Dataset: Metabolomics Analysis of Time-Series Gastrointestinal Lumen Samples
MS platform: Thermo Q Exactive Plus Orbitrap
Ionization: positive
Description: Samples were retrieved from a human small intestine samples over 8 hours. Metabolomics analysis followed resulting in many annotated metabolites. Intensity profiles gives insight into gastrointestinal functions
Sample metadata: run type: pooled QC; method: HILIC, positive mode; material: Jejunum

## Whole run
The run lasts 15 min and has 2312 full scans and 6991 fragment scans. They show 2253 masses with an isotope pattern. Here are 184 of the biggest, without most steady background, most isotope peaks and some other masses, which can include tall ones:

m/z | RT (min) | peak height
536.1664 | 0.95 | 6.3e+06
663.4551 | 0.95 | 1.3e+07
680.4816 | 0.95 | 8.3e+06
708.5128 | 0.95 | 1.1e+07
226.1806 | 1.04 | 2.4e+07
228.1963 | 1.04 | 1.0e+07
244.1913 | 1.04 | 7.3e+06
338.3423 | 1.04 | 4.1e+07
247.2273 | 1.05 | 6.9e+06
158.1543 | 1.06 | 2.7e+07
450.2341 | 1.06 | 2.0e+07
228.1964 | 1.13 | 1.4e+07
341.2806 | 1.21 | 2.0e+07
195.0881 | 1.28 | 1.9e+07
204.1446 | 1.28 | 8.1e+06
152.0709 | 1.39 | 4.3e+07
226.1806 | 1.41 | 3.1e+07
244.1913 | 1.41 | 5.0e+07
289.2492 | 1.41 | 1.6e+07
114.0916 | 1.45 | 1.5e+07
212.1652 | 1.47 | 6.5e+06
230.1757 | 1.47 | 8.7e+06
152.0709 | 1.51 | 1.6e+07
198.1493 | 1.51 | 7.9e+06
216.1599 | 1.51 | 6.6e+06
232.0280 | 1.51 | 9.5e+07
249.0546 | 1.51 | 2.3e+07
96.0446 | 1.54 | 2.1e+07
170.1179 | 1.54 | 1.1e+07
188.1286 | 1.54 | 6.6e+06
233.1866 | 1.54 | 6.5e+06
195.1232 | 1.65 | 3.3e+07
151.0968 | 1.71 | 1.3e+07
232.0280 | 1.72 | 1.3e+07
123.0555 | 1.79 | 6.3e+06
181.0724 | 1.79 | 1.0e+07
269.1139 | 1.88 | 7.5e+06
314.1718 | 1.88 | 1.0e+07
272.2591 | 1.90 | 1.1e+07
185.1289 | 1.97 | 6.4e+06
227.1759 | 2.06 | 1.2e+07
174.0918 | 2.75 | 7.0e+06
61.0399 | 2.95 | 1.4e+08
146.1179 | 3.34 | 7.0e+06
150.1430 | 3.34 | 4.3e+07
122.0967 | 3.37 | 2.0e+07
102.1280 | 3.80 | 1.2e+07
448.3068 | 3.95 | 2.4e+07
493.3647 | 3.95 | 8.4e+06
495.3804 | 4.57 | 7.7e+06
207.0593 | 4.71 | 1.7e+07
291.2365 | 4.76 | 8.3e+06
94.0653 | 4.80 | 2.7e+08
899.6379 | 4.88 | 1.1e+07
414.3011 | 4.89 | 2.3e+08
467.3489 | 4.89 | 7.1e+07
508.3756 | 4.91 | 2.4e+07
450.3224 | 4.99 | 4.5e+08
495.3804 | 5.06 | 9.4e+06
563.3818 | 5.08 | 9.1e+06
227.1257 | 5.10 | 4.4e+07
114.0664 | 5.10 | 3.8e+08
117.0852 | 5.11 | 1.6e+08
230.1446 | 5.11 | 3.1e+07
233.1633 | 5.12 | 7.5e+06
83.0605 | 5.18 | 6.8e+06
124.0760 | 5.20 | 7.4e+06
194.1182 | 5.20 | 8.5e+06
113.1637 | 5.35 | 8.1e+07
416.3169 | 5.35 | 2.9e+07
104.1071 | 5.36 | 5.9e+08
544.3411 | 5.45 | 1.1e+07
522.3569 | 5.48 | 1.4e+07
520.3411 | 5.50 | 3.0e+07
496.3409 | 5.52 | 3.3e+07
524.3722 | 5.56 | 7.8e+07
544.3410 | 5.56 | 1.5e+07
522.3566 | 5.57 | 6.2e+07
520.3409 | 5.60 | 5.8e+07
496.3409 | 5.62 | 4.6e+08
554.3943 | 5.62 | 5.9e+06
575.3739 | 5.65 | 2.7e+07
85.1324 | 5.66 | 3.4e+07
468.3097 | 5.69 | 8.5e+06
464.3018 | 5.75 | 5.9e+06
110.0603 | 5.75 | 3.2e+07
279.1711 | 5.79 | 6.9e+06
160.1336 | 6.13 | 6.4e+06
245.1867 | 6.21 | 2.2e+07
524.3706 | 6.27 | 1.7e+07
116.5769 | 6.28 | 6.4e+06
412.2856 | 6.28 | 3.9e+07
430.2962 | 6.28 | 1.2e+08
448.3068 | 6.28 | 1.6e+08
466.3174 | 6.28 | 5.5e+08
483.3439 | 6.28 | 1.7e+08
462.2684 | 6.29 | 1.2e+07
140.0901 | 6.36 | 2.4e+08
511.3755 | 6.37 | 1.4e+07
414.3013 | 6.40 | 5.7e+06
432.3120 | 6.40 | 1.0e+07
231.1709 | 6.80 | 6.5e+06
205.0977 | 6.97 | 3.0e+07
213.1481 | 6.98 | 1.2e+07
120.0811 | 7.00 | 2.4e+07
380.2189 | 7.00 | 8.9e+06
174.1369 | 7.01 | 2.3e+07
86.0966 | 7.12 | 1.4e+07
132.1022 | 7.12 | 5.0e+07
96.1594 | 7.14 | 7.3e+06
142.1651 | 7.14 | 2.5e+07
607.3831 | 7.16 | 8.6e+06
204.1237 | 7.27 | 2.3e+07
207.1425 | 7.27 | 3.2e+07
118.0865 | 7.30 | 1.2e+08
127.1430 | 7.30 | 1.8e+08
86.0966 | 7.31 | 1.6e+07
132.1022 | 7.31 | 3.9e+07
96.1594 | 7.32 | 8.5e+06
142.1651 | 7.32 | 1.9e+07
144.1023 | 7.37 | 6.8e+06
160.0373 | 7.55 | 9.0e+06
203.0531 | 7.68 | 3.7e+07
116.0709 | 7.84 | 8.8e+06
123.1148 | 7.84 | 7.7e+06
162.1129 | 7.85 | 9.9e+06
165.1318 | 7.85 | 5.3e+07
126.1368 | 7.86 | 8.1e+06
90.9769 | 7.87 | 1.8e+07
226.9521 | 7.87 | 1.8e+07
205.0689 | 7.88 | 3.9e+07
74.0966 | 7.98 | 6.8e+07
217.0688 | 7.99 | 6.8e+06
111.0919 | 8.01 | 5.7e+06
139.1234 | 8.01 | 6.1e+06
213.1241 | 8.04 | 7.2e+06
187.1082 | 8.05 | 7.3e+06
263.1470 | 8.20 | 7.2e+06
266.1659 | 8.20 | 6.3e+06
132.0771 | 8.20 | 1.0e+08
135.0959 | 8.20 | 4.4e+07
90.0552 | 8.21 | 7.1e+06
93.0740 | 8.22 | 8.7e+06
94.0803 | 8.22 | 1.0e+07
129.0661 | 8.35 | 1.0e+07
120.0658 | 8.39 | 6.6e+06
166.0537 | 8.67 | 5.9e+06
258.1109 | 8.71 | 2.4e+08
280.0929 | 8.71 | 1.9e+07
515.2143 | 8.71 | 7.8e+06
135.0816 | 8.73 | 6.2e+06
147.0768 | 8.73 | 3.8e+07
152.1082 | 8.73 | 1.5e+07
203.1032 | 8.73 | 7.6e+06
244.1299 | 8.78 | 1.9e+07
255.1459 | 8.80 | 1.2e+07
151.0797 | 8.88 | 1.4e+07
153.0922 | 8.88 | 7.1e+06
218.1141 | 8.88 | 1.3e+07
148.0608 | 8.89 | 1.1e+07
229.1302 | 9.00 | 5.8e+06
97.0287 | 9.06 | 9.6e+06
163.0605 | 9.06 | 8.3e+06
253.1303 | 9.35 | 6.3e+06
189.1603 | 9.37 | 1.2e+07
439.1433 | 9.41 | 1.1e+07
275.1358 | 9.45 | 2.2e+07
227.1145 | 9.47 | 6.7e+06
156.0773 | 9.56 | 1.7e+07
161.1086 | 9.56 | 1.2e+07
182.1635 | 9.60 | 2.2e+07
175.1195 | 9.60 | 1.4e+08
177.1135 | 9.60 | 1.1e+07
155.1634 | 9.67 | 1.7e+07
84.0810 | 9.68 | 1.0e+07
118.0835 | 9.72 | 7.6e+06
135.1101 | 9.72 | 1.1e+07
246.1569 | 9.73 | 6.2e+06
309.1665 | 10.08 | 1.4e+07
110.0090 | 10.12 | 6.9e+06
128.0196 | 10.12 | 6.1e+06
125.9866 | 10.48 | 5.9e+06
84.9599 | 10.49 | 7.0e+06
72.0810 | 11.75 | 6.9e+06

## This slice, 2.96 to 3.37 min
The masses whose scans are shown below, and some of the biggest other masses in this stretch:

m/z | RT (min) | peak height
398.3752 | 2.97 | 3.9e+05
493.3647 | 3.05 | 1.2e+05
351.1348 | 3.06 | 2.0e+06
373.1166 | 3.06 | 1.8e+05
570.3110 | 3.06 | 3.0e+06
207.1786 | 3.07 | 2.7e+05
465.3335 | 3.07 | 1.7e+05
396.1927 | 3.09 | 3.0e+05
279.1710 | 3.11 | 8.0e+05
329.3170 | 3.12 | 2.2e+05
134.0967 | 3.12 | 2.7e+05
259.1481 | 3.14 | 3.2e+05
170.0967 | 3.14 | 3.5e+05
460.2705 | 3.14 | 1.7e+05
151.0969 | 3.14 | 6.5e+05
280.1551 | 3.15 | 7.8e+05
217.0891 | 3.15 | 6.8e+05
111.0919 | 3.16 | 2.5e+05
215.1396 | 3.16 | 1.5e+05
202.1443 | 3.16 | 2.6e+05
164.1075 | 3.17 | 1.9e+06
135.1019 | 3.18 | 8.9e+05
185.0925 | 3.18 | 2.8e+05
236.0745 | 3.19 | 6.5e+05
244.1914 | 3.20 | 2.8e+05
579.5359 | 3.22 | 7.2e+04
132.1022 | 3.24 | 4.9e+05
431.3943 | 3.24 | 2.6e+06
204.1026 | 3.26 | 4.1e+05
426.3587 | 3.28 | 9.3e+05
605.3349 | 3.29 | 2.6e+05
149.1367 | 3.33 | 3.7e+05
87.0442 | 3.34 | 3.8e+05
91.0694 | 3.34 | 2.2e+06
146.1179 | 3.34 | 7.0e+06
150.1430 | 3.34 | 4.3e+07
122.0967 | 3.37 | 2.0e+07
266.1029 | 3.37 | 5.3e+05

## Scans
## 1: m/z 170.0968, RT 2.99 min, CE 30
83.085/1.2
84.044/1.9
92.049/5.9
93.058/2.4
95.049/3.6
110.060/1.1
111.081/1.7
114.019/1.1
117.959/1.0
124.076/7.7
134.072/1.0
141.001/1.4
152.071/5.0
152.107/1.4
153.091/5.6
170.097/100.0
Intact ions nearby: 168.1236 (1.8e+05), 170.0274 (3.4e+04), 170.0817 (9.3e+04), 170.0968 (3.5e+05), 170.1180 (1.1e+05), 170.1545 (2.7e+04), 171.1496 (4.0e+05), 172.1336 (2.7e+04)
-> Composition C12H12N+; not identified further.

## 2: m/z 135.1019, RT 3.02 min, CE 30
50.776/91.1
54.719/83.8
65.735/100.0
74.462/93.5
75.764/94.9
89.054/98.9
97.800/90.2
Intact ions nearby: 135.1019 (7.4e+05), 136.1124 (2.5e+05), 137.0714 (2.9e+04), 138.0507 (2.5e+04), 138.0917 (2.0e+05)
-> Composition C6H15O3+; not identified further. A better scan would help confirm this. Some main peaks are unassigned, so the spectrum may be mixed.

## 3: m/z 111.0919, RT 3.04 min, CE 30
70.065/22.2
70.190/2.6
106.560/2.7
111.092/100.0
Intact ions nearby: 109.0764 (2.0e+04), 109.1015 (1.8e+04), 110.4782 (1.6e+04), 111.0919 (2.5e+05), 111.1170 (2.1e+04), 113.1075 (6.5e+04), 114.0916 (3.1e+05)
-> Composition C6H11N2+; not identified further. A better scan would help confirm this. Estimated probability 0.97.
Peak assignments: 70.065 C4H8N+ (loss of C2H3N); 111.092 precursor

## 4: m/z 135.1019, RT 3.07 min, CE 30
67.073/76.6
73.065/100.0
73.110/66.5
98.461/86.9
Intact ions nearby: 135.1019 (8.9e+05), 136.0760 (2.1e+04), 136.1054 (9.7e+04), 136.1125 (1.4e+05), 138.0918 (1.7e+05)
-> Composition C6H15O3+; not identified further. A better scan would help confirm this. Some main peaks are unassigned, so the spectrum may be mixed.

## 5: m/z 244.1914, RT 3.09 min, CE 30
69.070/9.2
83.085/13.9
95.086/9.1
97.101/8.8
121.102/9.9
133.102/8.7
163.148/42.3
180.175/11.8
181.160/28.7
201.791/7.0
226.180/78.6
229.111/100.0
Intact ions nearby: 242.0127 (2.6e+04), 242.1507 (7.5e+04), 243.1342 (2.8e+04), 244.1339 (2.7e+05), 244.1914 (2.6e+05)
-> Best ion formula, uncertain: C13H26NO3+. Estimated probability 0.82. The spectrum may be mixed.
Peak assignments: 69.070 C5H9+; 83.085 C6H11+; 95.086 C7H11+; 97.101 C7H13+; 121.102 C9H13+; 133.102 C10H13+; 163.148 C12H19+; 180.175 C12H22N+ (loss of CH2O2 + H2O); 181.160 C12H21O+ (loss of CH5NO2); 226.180 C13H24NO2+ (loss of H2O)
Candidates for C13H25NO3 [M+H]+, with the chance of each: 12-formamidododecanoic acid, O=CNCCCCCCCCCCCC(=O)O 0.09; N-Undecanoylglycine, CCCCCCCCCCC(=O)NCC(=O)O 0.03; none of these 0.88

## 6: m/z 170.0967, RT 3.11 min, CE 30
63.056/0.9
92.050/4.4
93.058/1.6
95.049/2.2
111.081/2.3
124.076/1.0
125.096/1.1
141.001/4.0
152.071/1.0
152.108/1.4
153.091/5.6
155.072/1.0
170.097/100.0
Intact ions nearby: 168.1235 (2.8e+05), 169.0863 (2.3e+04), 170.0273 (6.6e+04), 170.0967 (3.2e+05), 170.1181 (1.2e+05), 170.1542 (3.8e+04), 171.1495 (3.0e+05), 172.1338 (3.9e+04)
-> Composition C12H12N+; not identified further.

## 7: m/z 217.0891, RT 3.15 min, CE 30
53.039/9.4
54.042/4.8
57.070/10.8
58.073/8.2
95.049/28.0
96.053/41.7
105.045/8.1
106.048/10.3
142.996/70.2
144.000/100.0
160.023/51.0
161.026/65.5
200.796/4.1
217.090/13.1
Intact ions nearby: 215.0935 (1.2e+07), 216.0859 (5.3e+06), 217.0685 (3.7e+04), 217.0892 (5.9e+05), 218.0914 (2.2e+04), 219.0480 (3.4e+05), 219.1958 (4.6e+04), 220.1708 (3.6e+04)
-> Probably not a sample metabolite as such: magnesium adduct ion, MgC4H16N3O4Na+. Estimated probability 0.55.

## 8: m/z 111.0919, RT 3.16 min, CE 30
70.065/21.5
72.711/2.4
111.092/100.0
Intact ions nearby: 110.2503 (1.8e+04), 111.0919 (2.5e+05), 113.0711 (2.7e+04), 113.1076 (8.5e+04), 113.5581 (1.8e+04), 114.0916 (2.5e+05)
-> Composition C6H11N2+; not identified further. A better scan would help confirm this. Estimated probability 0.96.
Peak assignments: 70.065 C4H8N+ (loss of C2H3N); 111.092 precursor

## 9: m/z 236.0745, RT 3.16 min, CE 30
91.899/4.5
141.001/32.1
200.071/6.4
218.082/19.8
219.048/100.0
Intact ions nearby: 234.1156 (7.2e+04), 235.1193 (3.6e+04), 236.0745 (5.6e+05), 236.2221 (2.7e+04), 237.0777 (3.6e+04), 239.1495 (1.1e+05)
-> Likely Diphenylsulfone, O=S(=O)(c1ccccc1)c1ccccc1 (C12H10O2S, [M+NH4]+). Estimated probability 0.88.
Peak assignments: 141.001 C6H5O2S+ (loss of C6H9N); 200.071 C12H10NO2+; 219.048 C12H11O2S+ (loss of NH3)
Candidates for C12H10O2S [M+NH4]+, with the chance of each: Diphenylsulfone, O=S(=O)(c1ccccc1)c1ccccc1 0.88; none of these 0.12

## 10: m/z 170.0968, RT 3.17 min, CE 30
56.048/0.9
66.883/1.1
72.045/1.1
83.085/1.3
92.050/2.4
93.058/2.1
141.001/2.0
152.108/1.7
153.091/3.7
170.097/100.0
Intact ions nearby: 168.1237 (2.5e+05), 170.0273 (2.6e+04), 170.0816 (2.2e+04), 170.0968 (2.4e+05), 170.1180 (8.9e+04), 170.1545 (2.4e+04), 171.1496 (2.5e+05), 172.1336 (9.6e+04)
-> Composition C12H12N+; not identified further.

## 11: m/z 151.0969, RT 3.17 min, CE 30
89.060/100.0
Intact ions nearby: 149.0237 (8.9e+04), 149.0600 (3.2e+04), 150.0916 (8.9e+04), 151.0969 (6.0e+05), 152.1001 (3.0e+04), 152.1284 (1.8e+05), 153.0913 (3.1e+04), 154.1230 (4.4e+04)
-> Likely Triethylene glycol, OCCOCCOCCO (C6H14O4, [M+H]+). Estimated probability 0.76. Likely class: Organooxygen compounds.
Peak assignments: 89.060 C4H9O2+ (loss of C2H6O2)
Candidates for C6H14O4 [M+H]+, with the chance of each: Triethylene glycol, OCCOCCOCCO 0.76; none of these 0.24

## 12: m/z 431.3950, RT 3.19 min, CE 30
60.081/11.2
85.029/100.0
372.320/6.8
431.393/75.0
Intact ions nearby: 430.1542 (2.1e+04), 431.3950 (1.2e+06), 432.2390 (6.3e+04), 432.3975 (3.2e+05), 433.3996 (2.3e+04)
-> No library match. No formula scored well. Fragments with one fitting formula: 85.029 C4H5O2+, 60.081 C3H10N+. Possible markers: 85.029 (the acylcarnitine marker).

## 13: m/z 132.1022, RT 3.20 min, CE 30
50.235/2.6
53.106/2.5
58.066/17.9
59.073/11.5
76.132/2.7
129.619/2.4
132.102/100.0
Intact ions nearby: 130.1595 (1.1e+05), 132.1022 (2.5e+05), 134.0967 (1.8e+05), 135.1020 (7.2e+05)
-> Composition C6H14NO2+; not identified further. Estimated probability 1.00. Likely class: Carboxylic acids and derivatives.
Peak assignments: 58.066 C3H8N+ (loss of C3H6O2); 132.102 precursor

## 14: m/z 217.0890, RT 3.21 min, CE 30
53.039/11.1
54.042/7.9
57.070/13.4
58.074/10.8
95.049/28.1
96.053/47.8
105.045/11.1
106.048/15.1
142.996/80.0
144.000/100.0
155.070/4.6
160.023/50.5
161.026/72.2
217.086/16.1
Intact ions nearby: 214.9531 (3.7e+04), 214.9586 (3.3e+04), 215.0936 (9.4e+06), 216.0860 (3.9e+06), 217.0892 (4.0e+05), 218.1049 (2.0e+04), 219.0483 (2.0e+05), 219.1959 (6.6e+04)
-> Probably not a sample metabolite as such: magnesium adduct ion, MgC4H16N3O4Na+. Estimated probability 0.55.

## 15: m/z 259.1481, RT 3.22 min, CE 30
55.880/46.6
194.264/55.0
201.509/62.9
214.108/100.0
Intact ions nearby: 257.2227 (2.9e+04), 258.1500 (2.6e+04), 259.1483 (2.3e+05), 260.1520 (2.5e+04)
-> Best ion formula, uncertain: C12H21N2O4+. The selected precursor is its M+2 isotope peak.

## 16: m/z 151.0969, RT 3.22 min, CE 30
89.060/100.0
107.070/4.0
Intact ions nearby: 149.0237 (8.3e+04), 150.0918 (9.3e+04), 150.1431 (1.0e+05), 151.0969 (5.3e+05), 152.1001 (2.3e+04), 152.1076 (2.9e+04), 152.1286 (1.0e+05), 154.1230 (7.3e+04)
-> C6H15O4+; most likely C6H14O4 as [M+H]+. No structure assigned. Estimated probability 0.80.
Peak assignments: 89.060 C4H9O2+ (loss of C2H6O2); 107.070 C4H11O3+ (loss of C2H4O)
Candidates for C6H14O4 [M+H]+, with the chance of each: Triethylene glycol, OCCOCCOCCO 0.41; none of these 0.59

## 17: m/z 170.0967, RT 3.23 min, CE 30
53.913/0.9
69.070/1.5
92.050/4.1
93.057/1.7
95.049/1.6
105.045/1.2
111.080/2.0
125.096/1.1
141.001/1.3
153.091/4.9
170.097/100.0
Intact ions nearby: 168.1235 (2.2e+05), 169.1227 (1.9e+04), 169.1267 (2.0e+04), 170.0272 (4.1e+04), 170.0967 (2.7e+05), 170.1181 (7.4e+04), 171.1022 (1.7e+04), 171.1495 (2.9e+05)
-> Composition C12H12N+; not identified further.

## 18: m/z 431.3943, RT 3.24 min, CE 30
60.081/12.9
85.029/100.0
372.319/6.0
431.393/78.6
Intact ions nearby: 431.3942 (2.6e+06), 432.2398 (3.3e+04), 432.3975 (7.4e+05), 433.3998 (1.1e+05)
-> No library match. No formula scored well. Fragments with one fitting formula: 85.029 C4H5O2+, 60.081 C3H10N+. Possible markers: 85.029 (the acylcarnitine marker).

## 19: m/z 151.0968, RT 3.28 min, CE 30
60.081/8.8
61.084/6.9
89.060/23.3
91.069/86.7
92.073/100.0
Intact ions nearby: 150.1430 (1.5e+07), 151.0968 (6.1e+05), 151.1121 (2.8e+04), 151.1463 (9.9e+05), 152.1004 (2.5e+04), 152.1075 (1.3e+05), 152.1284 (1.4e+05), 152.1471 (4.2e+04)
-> Composition C6H15O4+; not identified further. Some main peaks are unassigned, so the spectrum may be mixed. The spectrum may be mixed.

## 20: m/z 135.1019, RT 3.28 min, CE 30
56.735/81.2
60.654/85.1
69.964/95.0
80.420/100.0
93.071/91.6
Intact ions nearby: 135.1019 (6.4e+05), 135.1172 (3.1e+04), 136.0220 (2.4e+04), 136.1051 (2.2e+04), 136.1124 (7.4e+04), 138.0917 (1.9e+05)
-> Best ion formula, uncertain: C6H15O3+. A better scan would help confirm this. Some main peaks are unassigned, so the spectrum may be mixed.

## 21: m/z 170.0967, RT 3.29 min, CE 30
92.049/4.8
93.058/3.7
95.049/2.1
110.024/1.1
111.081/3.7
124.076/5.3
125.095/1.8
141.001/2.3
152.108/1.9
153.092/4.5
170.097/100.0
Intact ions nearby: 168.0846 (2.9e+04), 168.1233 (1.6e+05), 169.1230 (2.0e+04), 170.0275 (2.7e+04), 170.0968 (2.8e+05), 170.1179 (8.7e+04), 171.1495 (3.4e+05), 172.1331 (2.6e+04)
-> Composition C12H12N+; not identified further.

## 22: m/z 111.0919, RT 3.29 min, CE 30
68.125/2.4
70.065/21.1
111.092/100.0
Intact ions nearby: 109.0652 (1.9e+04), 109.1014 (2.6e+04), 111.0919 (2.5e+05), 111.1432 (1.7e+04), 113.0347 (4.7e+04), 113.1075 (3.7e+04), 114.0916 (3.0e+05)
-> Composition C6H11N2+; not identified further. A better scan would help confirm this. Estimated probability 0.97.
Peak assignments: 70.065 C4H8N+ (loss of C2H3N); 111.092 precursor

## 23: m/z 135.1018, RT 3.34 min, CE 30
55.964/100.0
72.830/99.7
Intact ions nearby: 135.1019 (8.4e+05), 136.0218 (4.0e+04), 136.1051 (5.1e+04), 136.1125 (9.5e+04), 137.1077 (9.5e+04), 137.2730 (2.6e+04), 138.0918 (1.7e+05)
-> Best ion formula, uncertain: C6H15O3+. A better scan would help confirm this. Some main peaks are unassigned, so the spectrum may be mixed.

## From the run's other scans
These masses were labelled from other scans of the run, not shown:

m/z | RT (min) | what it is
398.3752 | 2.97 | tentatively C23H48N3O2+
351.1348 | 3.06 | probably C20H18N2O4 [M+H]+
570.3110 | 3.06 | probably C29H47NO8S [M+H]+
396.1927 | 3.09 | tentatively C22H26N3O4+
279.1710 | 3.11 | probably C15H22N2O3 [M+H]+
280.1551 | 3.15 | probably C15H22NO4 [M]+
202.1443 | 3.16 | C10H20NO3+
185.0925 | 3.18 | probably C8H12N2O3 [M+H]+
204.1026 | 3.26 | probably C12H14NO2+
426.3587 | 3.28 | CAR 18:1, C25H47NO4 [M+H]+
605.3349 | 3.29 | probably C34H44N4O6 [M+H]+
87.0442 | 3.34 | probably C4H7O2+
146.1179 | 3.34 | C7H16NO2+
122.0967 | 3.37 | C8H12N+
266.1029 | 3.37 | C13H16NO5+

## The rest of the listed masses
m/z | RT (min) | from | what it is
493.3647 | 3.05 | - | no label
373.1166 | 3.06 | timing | probably [M+Na]+ of the molecule that gives 351.1348 (C20H18N2O4)
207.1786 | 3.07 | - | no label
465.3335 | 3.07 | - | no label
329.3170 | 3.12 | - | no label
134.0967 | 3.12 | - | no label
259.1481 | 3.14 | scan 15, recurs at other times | perhaps an isotope peak of C12H21N2O4+ (perhaps background, or a peak's tail)
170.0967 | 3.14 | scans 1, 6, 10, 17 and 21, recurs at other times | probably C12H12N+ (perhaps background, or a peak's tail)
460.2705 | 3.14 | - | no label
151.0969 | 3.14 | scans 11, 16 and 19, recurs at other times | likely Triethylene glycol, C6H14O4 [M+H]+, usually a lab contaminant (perhaps background, or a peak's tail)
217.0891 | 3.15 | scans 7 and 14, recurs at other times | probably a magnesium adduct ion (perhaps background, or a peak's tail)
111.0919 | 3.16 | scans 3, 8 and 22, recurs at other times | probably C6H11N2+ (perhaps background, or a peak's tail)
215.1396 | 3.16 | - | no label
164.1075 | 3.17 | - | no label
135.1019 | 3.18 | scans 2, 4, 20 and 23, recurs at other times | probably C6H15O3+ (the spectrum may be mixed) (perhaps background, or a peak's tail)
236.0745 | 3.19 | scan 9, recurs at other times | likely Diphenylsulfone, C12H10O2S [M+NH4]+, usually a lab contaminant (perhaps background, or a peak's tail)
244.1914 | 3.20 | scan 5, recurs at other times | tentatively C13H26NO3+ (the spectrum may be mixed) (perhaps background, or a peak's tail)
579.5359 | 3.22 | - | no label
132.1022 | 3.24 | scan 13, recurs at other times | C6H14NO2+ (perhaps background, or a peak's tail)
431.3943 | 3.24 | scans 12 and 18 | no label
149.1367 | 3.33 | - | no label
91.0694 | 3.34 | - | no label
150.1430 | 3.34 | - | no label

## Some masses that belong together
- At 3.06 min, 2 masses probably come from one molecule, C20H18N2O4: 351.1348 [M+H]+ and 373.1166 [M+Na]+.